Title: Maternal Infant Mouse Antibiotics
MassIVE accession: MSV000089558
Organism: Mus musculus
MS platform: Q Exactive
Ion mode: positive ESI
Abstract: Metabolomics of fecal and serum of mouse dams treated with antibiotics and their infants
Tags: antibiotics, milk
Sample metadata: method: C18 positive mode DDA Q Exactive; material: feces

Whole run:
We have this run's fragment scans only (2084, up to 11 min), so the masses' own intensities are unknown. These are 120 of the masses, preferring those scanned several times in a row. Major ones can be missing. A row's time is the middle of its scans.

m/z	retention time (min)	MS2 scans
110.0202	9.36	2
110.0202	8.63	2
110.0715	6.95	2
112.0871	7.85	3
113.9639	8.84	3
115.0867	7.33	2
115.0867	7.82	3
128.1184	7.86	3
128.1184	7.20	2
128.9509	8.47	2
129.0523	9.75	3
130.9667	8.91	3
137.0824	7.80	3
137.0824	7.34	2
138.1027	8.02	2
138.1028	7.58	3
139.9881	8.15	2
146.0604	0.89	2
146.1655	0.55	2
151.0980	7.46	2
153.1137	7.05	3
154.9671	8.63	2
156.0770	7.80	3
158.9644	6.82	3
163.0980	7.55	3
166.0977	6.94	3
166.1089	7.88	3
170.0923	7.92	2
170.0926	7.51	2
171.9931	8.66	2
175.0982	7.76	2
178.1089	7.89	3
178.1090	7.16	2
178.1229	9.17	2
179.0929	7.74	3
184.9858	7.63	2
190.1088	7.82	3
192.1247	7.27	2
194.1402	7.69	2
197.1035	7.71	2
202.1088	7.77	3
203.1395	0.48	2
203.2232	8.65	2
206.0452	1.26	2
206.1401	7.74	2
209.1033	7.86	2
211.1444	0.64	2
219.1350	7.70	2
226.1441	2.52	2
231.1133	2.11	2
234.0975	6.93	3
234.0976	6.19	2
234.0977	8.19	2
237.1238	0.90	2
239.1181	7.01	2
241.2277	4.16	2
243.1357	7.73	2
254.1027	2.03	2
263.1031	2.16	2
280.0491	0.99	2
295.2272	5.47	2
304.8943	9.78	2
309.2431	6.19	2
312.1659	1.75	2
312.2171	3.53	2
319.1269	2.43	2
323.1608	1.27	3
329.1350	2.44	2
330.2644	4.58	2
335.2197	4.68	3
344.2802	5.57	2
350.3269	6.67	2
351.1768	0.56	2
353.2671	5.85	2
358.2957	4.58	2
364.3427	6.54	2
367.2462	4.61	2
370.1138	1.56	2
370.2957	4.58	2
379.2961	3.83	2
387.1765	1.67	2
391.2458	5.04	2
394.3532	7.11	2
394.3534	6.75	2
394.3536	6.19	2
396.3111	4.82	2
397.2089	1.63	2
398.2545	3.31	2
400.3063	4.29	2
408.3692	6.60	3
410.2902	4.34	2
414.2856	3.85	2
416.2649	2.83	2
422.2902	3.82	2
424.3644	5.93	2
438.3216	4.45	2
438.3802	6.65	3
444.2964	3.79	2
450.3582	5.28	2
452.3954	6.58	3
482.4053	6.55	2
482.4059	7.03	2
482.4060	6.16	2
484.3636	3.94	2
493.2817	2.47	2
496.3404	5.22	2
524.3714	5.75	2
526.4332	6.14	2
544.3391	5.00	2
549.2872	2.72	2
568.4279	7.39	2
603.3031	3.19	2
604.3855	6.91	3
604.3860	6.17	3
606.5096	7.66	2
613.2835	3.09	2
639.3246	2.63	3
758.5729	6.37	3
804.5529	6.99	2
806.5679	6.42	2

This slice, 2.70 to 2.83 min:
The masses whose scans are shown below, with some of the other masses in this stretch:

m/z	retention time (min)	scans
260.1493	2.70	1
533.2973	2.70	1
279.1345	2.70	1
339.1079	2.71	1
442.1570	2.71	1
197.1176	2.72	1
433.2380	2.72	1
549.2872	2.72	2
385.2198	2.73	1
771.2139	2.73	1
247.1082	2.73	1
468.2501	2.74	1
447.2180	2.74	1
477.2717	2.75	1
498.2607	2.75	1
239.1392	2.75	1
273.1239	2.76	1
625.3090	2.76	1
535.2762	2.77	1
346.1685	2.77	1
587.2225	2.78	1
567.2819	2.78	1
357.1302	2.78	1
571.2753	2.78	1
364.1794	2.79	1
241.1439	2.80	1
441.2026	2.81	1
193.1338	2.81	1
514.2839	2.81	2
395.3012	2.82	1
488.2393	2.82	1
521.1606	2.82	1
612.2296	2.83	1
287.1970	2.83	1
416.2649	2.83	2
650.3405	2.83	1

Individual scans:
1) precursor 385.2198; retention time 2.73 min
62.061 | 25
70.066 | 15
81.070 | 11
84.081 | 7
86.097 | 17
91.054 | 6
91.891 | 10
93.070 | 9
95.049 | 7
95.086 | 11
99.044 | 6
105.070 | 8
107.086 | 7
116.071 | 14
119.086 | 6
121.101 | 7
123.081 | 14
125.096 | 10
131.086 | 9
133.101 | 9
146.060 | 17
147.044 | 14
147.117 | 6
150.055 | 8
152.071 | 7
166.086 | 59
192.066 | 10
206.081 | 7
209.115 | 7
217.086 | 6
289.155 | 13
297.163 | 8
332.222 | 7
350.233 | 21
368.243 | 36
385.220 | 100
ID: By mass alone: 166.086 C9H12NO2+, 152.071 C8H10NO2+, 150.055 C8H8NO2+, 147.117 C11H15+, 133.101 C10H13+, 131.086 C10H11+, 125.096 C8H13O+, 123.081 C8H11O+, 121.101 C9H13+, 119.086 C9H11+, 116.071 C5H10NO2+, 107.086 C8H11+, 105.070 C8H9+, 99.044 C5H7O2+, 95.086 C7H11+, 95.049 C6H7O+, 93.070 C7H9+, 91.054 C7H7+, 86.097 C5H12N+, 84.081 C5H10N+, 81.070 C6H9+, 70.066 C4H8N+, 62.061 C2H8NO+.

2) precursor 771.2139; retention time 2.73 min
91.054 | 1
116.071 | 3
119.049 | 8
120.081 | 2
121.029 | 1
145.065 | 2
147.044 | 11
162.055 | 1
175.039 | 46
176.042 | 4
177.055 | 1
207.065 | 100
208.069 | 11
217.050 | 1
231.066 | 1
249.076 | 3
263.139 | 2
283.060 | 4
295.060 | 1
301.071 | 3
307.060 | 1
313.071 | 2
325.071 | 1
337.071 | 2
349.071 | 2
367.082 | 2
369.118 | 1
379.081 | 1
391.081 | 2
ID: Ion formula C37H39O18+; adduct and structure open. Class: Flavonoids.
Annotated peaks:
- 207.065 C11H11O4+
- 175.039 C10H7O3+
- 147.044 C9H7O2+
- 119.049 C8H7O+

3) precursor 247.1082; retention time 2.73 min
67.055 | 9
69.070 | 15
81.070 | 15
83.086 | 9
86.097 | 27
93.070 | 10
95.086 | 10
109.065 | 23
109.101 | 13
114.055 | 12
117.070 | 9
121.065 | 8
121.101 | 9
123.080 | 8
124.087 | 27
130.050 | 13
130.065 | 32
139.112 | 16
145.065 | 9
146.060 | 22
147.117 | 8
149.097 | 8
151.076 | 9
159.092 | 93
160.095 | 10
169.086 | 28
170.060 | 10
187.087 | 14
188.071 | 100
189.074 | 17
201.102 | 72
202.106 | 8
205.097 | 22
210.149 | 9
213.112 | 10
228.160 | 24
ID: Tentatively N-Acetyltryptophan, CC(=O)NC(Cc1c[nH]c2ccccc12)C(=O)O (C13H14N2O3, [M+H]+).
Annotated peaks:
- 205.097 C11H13N2O2+ (C2H2O lost)
- 201.102 C12H13N2O+ (CH2O2 lost)
- 188.071 C11H10NO2+ (C2H5NO lost)
- 187.087 C11H11N2O+ (C2H4O2 lost)
- 170.060 C11H8NO+ (C2H7NO2 lost)
- 169.086 C9H13O3+ (C4H2N2 lost)
- 159.092 C10H11N2+ (C3H4O3 lost)
- 151.076 C9H11O2+ (C4H4N2O lost)
- 149.097 C10H13O+ (C3H2N2O2 lost)
- 147.117 C11H15+ (C2N2O3 lost)
- 146.060 C9H8NO+
- 145.065 C10H9O+
- 130.065 C9H8N+
- 130.050 C5H8NO3+
- 123.080 C8H11O+
- 121.101 C9H13+
- 121.065 C8H9O+
- 117.070 C9H9+
- 114.055 C5H8NO2+
- 109.065 C7H9O+
- 95.086 C7H11+
- 93.070 C7H9+
- 83.086 C6H11+
- 81.070 C6H9+
- 69.070 C5H9+
- 67.055 C5H7+
Ranked candidates for C13H14N2O3 [M+H]+:
- 53% N-Acetyltryptophan, CC(=O)NC(Cc1c[nH]c2ccccc12)C(=O)O
- 47% something else

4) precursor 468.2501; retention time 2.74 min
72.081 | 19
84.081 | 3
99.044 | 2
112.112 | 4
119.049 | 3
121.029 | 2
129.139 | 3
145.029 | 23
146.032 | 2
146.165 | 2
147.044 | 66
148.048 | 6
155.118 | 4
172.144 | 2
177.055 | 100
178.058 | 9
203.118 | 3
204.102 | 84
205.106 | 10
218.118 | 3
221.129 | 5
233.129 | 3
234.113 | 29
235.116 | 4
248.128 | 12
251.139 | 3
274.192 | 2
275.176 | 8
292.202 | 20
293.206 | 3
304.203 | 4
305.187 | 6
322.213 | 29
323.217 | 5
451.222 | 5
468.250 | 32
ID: [M+H]+ of C26H33N3O5; a weak lead is COc1cc(C=CC(=O)NCCCCN(CCCN)C(=O)C=Cc2ccc(O)cc2)ccc1O or something close to it. Class: Cinnamic acids and derivatives.
Annotated peaks:
- 468.250 C26H34N3O5+ precursor
- 451.222 C26H31N2O5+ (NH3 lost)
- 322.213 C17H28N3O3+
- 305.187 C17H25N2O3+
- 304.203 C17H26N3O2+
- 292.202 C16H26N3O2+
- 275.176 C16H23N2O2+
- 248.128 C14H18NO3+
- 234.113 C13H16NO3+
- 221.129 C12H17N2O2+
- 204.102 C12H14NO2+
- 177.055 C10H9O3+
- 155.118 C8H15N2O+
- 147.044 C9H7O2+
- 145.029 C9H5O2+
- 112.112 C7H14N+
- 72.081 C4H10N+
Ranked candidates for C26H33N3O5 [M+H]+:
- 12% COc1cc(C=CC(=O)NCCCCN(CCCN)C(=O)C=Cc2ccc(O)cc2)ccc1O
- 11% COc1cc(C=CC(=O)NCCCCNCCCNC(=O)C=Cc2ccc(O)cc2)ccc1O
- 10% COc1cc(C=CC(=O)N(CCCCN)CCCNC(=O)C=Cc2ccc(O)cc2)ccc1O
- 5% COc1cc(C=CC(=O)NCCCNCCCCNC(=O)C=Cc2ccc(O)cc2)ccc1O
- 62% something else

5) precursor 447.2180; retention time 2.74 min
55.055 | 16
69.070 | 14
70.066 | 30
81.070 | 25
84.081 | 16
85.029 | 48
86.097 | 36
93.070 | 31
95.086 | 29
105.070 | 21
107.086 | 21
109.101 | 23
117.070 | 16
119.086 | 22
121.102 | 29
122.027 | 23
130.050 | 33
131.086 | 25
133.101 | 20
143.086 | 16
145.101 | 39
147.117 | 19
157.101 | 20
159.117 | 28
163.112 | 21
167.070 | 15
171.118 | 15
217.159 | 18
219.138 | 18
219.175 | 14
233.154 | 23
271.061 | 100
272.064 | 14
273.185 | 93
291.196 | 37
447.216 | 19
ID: By mass alone: 171.118 C13H15+, 167.070 C9H11O3+, 163.112 C11H15O+, 159.117 C12H15+, 157.101 C12H13+, 147.117 C11H15+, 145.101 C11H13+, 143.086 C11H11+, 133.101 C10H13+, 131.086 C10H11+, 130.050 C5H8NO3+, 121.102 C9H13+, 119.086 C9H11+, 117.070 C9H9+, 109.101 C8H13+, 107.086 C8H11+, 105.070 C8H9+, 95.086 C7H11+, 93.070 C7H9+, 86.097 C5H12N+, 85.029 C4H5O2+, 84.081 C5H10N+, 81.070 C6H9+, 70.066 C4H8N+, 69.070 C5H9+.

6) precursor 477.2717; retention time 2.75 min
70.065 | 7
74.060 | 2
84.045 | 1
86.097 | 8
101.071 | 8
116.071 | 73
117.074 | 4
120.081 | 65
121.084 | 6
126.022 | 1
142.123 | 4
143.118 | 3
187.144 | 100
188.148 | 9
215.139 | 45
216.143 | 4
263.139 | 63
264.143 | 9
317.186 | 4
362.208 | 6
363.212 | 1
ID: Likely formula C24H36N4O6 ([M+H]+, ion C24H37N4O6+). Class: Polypeptides.
Annotated peaks:
- 362.208 C19H28N3O4+
- 263.139 C14H19N2O3+
- 215.139 C10H19N2O3+
- 187.144 C9H19N2O2+
- 120.081 C8H10N+
- 116.071 C5H10NO2+
- 101.071 C4H9N2O+
- 86.097 C5H12N+
- 70.065 C4H8N+
Ranked candidates for C24H36N4O6 [M+H]+:
- 19% CCC(C)C(NC(=O)C(N)C(C)O)C(=O)NC(Cc1ccccc1)C(=O)N1CCCC1C(=O)O (in silico)
- 3% CC(C)CC(NC(=O)C(N)C(C)O)C(=O)NC(Cc1ccccc1)C(=O)N1CCCC1C(=O)O (in silico)
- 78% something else

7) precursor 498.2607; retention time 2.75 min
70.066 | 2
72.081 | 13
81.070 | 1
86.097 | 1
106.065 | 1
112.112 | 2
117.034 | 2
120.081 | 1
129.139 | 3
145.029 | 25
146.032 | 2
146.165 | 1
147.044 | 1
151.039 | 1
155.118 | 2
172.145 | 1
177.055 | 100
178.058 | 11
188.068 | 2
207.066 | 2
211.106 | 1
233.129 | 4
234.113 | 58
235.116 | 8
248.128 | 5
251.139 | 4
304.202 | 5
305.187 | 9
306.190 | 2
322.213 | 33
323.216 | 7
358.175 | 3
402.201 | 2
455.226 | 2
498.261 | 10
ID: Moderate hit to Di-feruloyl-spermidine, COc1cc(C=CC(=O)NCCCCNCCCNC(=O)C=Cc2ccc(O)c(OC)c2)ccc1O; C27H35N3O6 as [M+H]+. The formula is firmer than the structure.
Annotated peaks:
- 498.261 C27H36N3O6+ precursor
- 322.213 C17H28N3O3+
- 305.187 C17H25N2O3+
- 234.113 C13H16NO3+
- 177.055 C10H9O3+
- 146.165 C7H20N3+
- 145.029 C9H5O2+

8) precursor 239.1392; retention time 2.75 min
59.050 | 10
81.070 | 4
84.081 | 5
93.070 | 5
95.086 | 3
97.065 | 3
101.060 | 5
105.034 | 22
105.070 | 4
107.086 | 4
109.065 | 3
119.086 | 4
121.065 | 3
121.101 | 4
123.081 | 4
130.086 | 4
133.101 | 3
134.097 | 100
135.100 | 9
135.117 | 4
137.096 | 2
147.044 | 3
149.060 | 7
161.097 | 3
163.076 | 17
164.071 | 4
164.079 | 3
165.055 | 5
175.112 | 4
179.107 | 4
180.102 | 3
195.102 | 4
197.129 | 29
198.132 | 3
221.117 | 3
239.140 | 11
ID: Ion formula probably C12H19N2O3+.
Annotated peaks:
- 239.140 C12H19N2O3+ precursor
- 197.129 C10H17N2O2+ (C2H2O lost)
- 179.107 C11H15O2+ (CH4N2O lost)
- 165.055 C9H9O3+ (C3H10N2 lost)
- 163.076 C10H11O2+ (C2H8N2O lost)
- 149.060 C9H9O2+ (C3H10N2O lost)
- 135.117 C10H15+
- 134.097 C9H12N+
- 121.101 C9H13+
- 119.086 C9H11+
- 105.034 C7H5O+
- 101.060 C5H9O2+
- 93.070 C7H9+
- 84.081 C5H10N+
- 59.050 C3H7O+

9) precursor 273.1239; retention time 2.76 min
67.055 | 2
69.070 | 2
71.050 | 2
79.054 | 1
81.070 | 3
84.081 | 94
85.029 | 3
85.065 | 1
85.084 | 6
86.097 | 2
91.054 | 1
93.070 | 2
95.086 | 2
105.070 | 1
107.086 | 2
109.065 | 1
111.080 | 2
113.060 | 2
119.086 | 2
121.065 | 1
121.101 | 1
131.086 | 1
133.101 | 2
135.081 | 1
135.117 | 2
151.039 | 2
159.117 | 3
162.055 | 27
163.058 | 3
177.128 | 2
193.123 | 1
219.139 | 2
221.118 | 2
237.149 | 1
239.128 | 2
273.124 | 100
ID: Likely formula C15H16N2O3 ([M+H]+, ion C15H17N2O3+).
Annotated peaks:
- 273.124 C15H17N2O3+ precursor
- 162.055 C9H8NO2+
- 84.081 C5H10N+

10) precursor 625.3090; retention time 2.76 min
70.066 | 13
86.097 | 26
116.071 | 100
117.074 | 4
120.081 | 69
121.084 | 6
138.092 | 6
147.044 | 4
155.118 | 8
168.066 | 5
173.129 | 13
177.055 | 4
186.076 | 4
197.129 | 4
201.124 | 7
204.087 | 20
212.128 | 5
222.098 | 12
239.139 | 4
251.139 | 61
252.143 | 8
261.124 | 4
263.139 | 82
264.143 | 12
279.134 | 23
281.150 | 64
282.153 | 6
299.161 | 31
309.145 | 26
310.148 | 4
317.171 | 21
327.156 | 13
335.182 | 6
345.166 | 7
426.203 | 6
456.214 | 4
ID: Likely formula C29H44N4O11 ([M+H]+, ion C29H45N4O11+).
Annotated peaks:
- 345.166 C15H25N2O7+
- 335.182 C14H27N2O7+
- 327.156 C15H23N2O6+
- 317.171 C14H25N2O6+
- 309.145 C15H21N2O5+
- 299.161 C14H23N2O5+
- 281.150 C14H21N2O4+
- 279.134 C14H19N2O4+
- 263.139 C14H19N2O3+
- 251.139 C13H19N2O3+
- 222.098 C8H16NO6+
- 212.128 C11H18NO3+
- 204.087 C8H14NO5+
- 201.124 C9H17N2O3+
- 186.076 C8H12NO4+
- 173.129 C8H17N2O2+
- 168.066 C8H10NO3+
- 155.118 C8H15N2O+
- 147.044 C9H7O2+
- 138.092 C8H12NO+
- 120.081 C8H10N+
- 116.071 C5H10NO2+
- 86.097 C5H12N+
- 70.066 C4H8N+
Ranked candidates for C29H44N4O11 [M+H]+:
- 7% CCC(C)C(NC(=O)C(CO)NCC(=O)C(O)C(O)C(O)CO)C(=O)NC(Cc1ccccc1)C(=O)N1CCCC1C(=O)O (in silico)
- 5% CC(C)CC(NC(=O)C(CO)NCC(=O)C(O)C(O)C(O)CO)C(=O)NC(Cc1ccccc1)C(=O)N1CCCC1C(=O)O (in silico)
- 88% something else

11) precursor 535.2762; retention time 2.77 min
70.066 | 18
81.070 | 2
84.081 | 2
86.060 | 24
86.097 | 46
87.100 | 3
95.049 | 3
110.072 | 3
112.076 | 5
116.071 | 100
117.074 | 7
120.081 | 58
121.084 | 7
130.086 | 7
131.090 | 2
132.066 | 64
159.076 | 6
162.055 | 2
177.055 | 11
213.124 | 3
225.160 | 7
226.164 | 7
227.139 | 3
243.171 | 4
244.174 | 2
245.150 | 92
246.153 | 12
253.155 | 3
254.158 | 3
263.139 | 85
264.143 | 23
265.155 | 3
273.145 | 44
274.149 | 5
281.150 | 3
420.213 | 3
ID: Likely formula C26H38N4O8 ([M+H]+, ion C26H39N4O8+).
Annotated peaks:
- 273.145 C12H21N2O5+
- 263.139 C14H19N2O3+
- 245.150 C11H21N2O4+
- 225.160 C12H21N2O2+
- 177.055 C10H9O3+
- 159.076 C6H11N2O3+
- 132.066 C5H10NO3+
- 130.086 C6H12NO2+
- 120.081 C8H10N+
- 116.071 C5H10NO2+
- 112.076 C6H10NO+
- 86.097 C5H12N+
- 86.060 C4H8NO+
- 70.066 C4H8N+

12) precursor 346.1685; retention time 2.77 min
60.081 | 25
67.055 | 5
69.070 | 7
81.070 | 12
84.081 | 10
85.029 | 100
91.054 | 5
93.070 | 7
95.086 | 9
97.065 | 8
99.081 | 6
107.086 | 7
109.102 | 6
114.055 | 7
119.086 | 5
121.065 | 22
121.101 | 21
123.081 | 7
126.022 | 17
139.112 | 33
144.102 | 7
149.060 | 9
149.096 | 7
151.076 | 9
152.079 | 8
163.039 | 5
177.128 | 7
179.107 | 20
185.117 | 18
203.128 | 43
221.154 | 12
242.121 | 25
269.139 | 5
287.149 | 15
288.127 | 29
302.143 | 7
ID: Ion formula probably C16H28NO5S+. Another ion of the same compound would help confirm this.
Annotated peaks:
- 302.143 C14H24NO4S+ (C2H4O lost)
- 288.127 C13H22NO4S+ (C3H6O lost)
- 269.139 C14H21O5+ (C2H7NS lost)
- 242.121 C12H20NO2S+
- 221.154 C14H21O2+
- 203.128 C10H19O4+
- 185.117 C10H17O3+
- 179.107 C11H15O2+
- 177.128 C12H17O+
- 163.039 C9H7O3+
- 151.076 C9H11O2+
- 149.096 C10H13O+
- 149.060 C9H9O2+
- 144.102 C7H14NO2+
- 139.112 C9H15O+
- 126.022 C2H8NO3S+
- 123.081 C8H11O+
- 121.101 C9H13+
- 121.065 C8H9O+
- 119.086 C9H11+
- 114.055 C5H8NO2+
- 109.102 C8H13+
- 107.086 C8H11+
- 99.081 C6H11O+
- 97.065 C6H9O+
- 95.086 C7H11+
- 93.070 C7H9+
- 91.054 C7H7+
- 85.029 C4H5O2+
- 84.081 C5H10N+
- 81.070 C6H9+
- 69.070 C5H9+
- 67.055 C5H7+
- 60.081 C3H10N+

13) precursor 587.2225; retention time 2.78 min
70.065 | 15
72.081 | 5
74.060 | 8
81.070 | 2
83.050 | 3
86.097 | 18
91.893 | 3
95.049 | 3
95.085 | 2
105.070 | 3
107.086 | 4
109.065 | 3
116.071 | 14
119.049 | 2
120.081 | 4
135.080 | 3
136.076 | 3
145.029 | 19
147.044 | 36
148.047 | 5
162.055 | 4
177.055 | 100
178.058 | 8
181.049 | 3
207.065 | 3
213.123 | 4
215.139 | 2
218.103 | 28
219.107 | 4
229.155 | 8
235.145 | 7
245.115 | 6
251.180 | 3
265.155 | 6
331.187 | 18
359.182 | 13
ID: By mass alone: 116.071 C5H10NO2+, 86.097 C5H12N+, 74.060 C3H8NO+, 72.081 C4H10N+, 70.065 C4H8N+.

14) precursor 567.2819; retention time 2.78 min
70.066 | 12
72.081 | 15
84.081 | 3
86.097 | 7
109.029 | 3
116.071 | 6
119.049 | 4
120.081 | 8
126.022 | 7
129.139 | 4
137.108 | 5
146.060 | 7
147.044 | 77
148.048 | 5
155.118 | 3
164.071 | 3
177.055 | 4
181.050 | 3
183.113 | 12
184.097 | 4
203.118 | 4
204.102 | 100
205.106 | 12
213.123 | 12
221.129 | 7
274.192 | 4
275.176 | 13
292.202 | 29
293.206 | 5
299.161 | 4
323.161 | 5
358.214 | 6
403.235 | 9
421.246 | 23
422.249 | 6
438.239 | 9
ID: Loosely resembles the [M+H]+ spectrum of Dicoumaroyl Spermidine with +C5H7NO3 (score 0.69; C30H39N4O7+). Tentative formulas, best first: C30H39N4O7+ 0.13. By mass alone: 120.081 C8H10N+, 116.071 C5H10NO2+, 86.097 C5H12N+, 72.081 C4H10N+, 70.066 C4H8N+.

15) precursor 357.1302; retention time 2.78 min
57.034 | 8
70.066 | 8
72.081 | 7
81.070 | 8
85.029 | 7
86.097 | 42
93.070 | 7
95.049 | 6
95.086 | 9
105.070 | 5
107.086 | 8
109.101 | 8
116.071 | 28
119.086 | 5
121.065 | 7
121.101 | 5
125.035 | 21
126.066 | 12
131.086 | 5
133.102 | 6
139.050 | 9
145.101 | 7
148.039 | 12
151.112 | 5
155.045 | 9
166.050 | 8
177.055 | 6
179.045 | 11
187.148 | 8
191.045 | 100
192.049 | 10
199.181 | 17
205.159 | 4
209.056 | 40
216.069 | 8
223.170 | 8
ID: Tentative formulas, best first: C15H21N2O8+ 0.40. By mass alone: 155.045 C6H7N2O3+, 145.101 C11H13+, 139.050 C6H7N2O2+, 133.102 C10H13+, 126.066 C5H8N3O+, 125.035 C5H5N2O2+, 121.065 C8H9O+, 119.086 C9H11+, 116.071 C5H10NO2+, 109.101 C8H13+, 107.086 C8H11+, 95.086 C7H11+, 95.049 C6H7O+, 93.070 C7H9+, 86.097 C5H12N+, 85.029 C4H5O2+, 81.070 C6H9+, 72.081 C4H10N+, 70.066 C4H8N+.

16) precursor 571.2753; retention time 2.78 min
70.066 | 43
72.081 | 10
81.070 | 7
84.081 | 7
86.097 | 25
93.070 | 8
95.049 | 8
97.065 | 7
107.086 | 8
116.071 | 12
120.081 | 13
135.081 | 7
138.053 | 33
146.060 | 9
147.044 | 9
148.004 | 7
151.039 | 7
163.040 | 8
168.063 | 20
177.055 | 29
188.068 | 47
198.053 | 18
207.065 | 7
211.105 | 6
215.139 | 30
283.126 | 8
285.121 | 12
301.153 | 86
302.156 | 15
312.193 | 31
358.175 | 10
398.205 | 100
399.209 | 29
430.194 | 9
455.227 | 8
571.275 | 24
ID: Likely formula C27H40N4O8 ([M+Na]+, ion C27H40N4NaO8+). Another ion of the same compound would help confirm this.
Annotated peaks:
- 571.275 C27H40N4NaO8+ precursor
- 455.227 C22H32N4NaO5+
- 430.194 C20H29N3NaO6+
- 398.205 C20H29N3NaO4+
- 358.175 C17H25N3NaO4+
- 312.193 C15H26N3O4+
- 301.153 C15H22N2NaO3+
- 285.121 C14H18N2NaO3+
- 215.139 C10H19N2O3+
- 211.105 C8H16N2NaO3+
- 198.053 C10H9NNaO2+
- 188.068 C9H11NNaO2+
- 177.055 C10H9O3+
- 168.063 C6H11NNaO3+
- 163.040 C9H7O3+
- 151.039 C8H7O3+
- 147.044 C9H7O2+
- 146.060 C9H8NO+
- 138.053 C5H9NNaO2+
- 135.081 C9H11O+
- 120.081 C8H10N+
- 116.071 C5H10NO2+
- 107.086 C8H11+
- 97.065 C6H9O+
- 95.049 C6H7O+
- 93.070 C7H9+
- 86.097 C5H12N+
- 84.081 C5H10N+
- 81.070 C6H9+
- 72.081 C4H10N+
- 70.066 C4H8N+

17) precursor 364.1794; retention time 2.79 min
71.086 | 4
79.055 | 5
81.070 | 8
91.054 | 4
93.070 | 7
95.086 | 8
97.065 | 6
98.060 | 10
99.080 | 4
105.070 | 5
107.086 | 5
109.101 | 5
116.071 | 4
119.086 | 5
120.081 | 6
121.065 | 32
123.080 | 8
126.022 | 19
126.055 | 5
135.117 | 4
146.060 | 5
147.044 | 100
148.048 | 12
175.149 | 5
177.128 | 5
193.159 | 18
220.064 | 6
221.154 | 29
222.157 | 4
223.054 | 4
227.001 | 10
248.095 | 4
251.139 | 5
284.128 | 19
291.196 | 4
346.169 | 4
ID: Likely formula C16H29NO6S ([M+H]+, ion C16H30NO6S+). This scan alone may not settle the call.
Annotated peaks:
- 221.154 C14H21O2+
- 220.064 C8H14NO4S+
- 193.159 C13H21O+
- 177.128 C12H17O+
- 175.149 C13H19+
- 147.044 C9H7O2+
- 146.060 C9H8NO+
- 126.055 C6H8NO2+
- 126.022 C2H8NO3S+
- 123.080 C8H11O+
- 121.065 C8H9O+
- 120.081 C8H10N+
- 119.086 C9H11+
- 116.071 C5H10NO2+
- 109.101 C8H13+
- 107.086 C8H11+
- 105.070 C8H9+
- 99.080 C6H11O+
- 98.060 C5H8NO+
- 97.065 C6H9O+
- 95.086 C7H11+
- 93.070 C7H9+
- 91.054 C7H7+
- 81.070 C6H9+
- 79.055 C6H7+
Ranked candidates for C16H29NO6S [M+H]+:
- 12% CCCCCC(=O)CCC(=O)CCCCC(=O)NCCS(=O)(=O)O (in silico)
- 3% CCCCCC(=O)CCCC(=O)CCCC(=O)NCCS(=O)(=O)O (in silico)
- 85% something else

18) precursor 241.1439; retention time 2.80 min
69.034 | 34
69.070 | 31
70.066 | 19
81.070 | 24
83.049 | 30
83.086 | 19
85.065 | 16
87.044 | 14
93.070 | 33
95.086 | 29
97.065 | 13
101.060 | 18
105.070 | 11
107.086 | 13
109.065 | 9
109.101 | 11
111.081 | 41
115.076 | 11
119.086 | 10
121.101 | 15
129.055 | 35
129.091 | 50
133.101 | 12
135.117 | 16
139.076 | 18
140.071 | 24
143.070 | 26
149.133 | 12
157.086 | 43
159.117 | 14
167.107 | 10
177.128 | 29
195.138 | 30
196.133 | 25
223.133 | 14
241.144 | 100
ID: Losses from the precursor: H2O to 223.133, CH2O2 to 195.138, CH2O2 + H2O to 177.128, C6H10O4 to 95.086. By mass alone: 157.086 C8H13O3+, 149.133 C11H17+, 143.070 C7H11O3+, 139.076 C8H11O2+, 135.117 C10H15+, 133.101 C10H13+, 129.091 C7H13O2+, 129.055 C6H9O3+, 121.101 C9H13+, 119.086 C9H11+, 115.076 C6H11O2+, 111.081 C7H11O+, 109.101 C8H13+, 109.065 C7H9O+, 107.086 C8H11+, 105.070 C8H9+, 101.060 C5H9O2+, 97.065 C6H9O+, 95.086 C7H11+, 93.070 C7H9+, 87.044 C4H7O2+, 85.065 C5H9O+, 83.086 C6H11+, 83.049 C5H7O+, 81.070 C6H9+, 70.066 C4H8N+, 69.070 C5H9+, 69.034 C4H5O+.

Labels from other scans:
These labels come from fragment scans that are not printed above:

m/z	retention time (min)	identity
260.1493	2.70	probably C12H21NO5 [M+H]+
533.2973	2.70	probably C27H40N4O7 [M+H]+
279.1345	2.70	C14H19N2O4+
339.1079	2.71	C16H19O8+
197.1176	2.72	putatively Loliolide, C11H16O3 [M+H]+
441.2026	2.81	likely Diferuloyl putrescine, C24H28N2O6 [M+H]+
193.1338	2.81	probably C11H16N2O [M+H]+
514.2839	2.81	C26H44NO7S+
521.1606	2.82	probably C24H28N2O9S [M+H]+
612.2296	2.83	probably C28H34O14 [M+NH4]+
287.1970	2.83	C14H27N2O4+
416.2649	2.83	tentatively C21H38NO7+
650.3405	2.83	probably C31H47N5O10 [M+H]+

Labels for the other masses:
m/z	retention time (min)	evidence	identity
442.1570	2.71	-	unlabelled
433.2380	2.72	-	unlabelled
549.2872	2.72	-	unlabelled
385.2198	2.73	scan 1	unlabelled
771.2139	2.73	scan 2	C37H39O18+
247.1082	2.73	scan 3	tentatively N-Acetyltryptophan, C13H14N2O3 [M+H]+
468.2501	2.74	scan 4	tentatively COc1cc(C=CC(=O)NCCCCN(CCCN)C(=O)C=Cc2ccc(O)cc2)ccc1O or an isomer, C26H33N3O5 [M+H]+
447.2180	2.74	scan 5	unlabelled
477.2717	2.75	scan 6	probably C24H36N4O6 [M+H]+
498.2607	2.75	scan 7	tentatively Di-feruloyl-spermidine or an isomer, C27H35N3O6 [M+H]+
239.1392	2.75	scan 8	tentatively C12H19N2O3+
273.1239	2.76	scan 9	probably C15H16N2O3 [M+H]+
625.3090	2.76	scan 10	probably C29H44N4O11 [M+H]+
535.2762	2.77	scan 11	probably C26H38N4O8 [M+H]+
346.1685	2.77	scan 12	tentatively C16H28NO5S+
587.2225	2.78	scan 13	unlabelled
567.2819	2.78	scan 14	unlabelled
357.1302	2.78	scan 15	unlabelled
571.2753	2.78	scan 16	probably C27H40N4O8 [M+Na]+
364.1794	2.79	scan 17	probably C16H29NO6S [M+H]+
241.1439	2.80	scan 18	unlabelled
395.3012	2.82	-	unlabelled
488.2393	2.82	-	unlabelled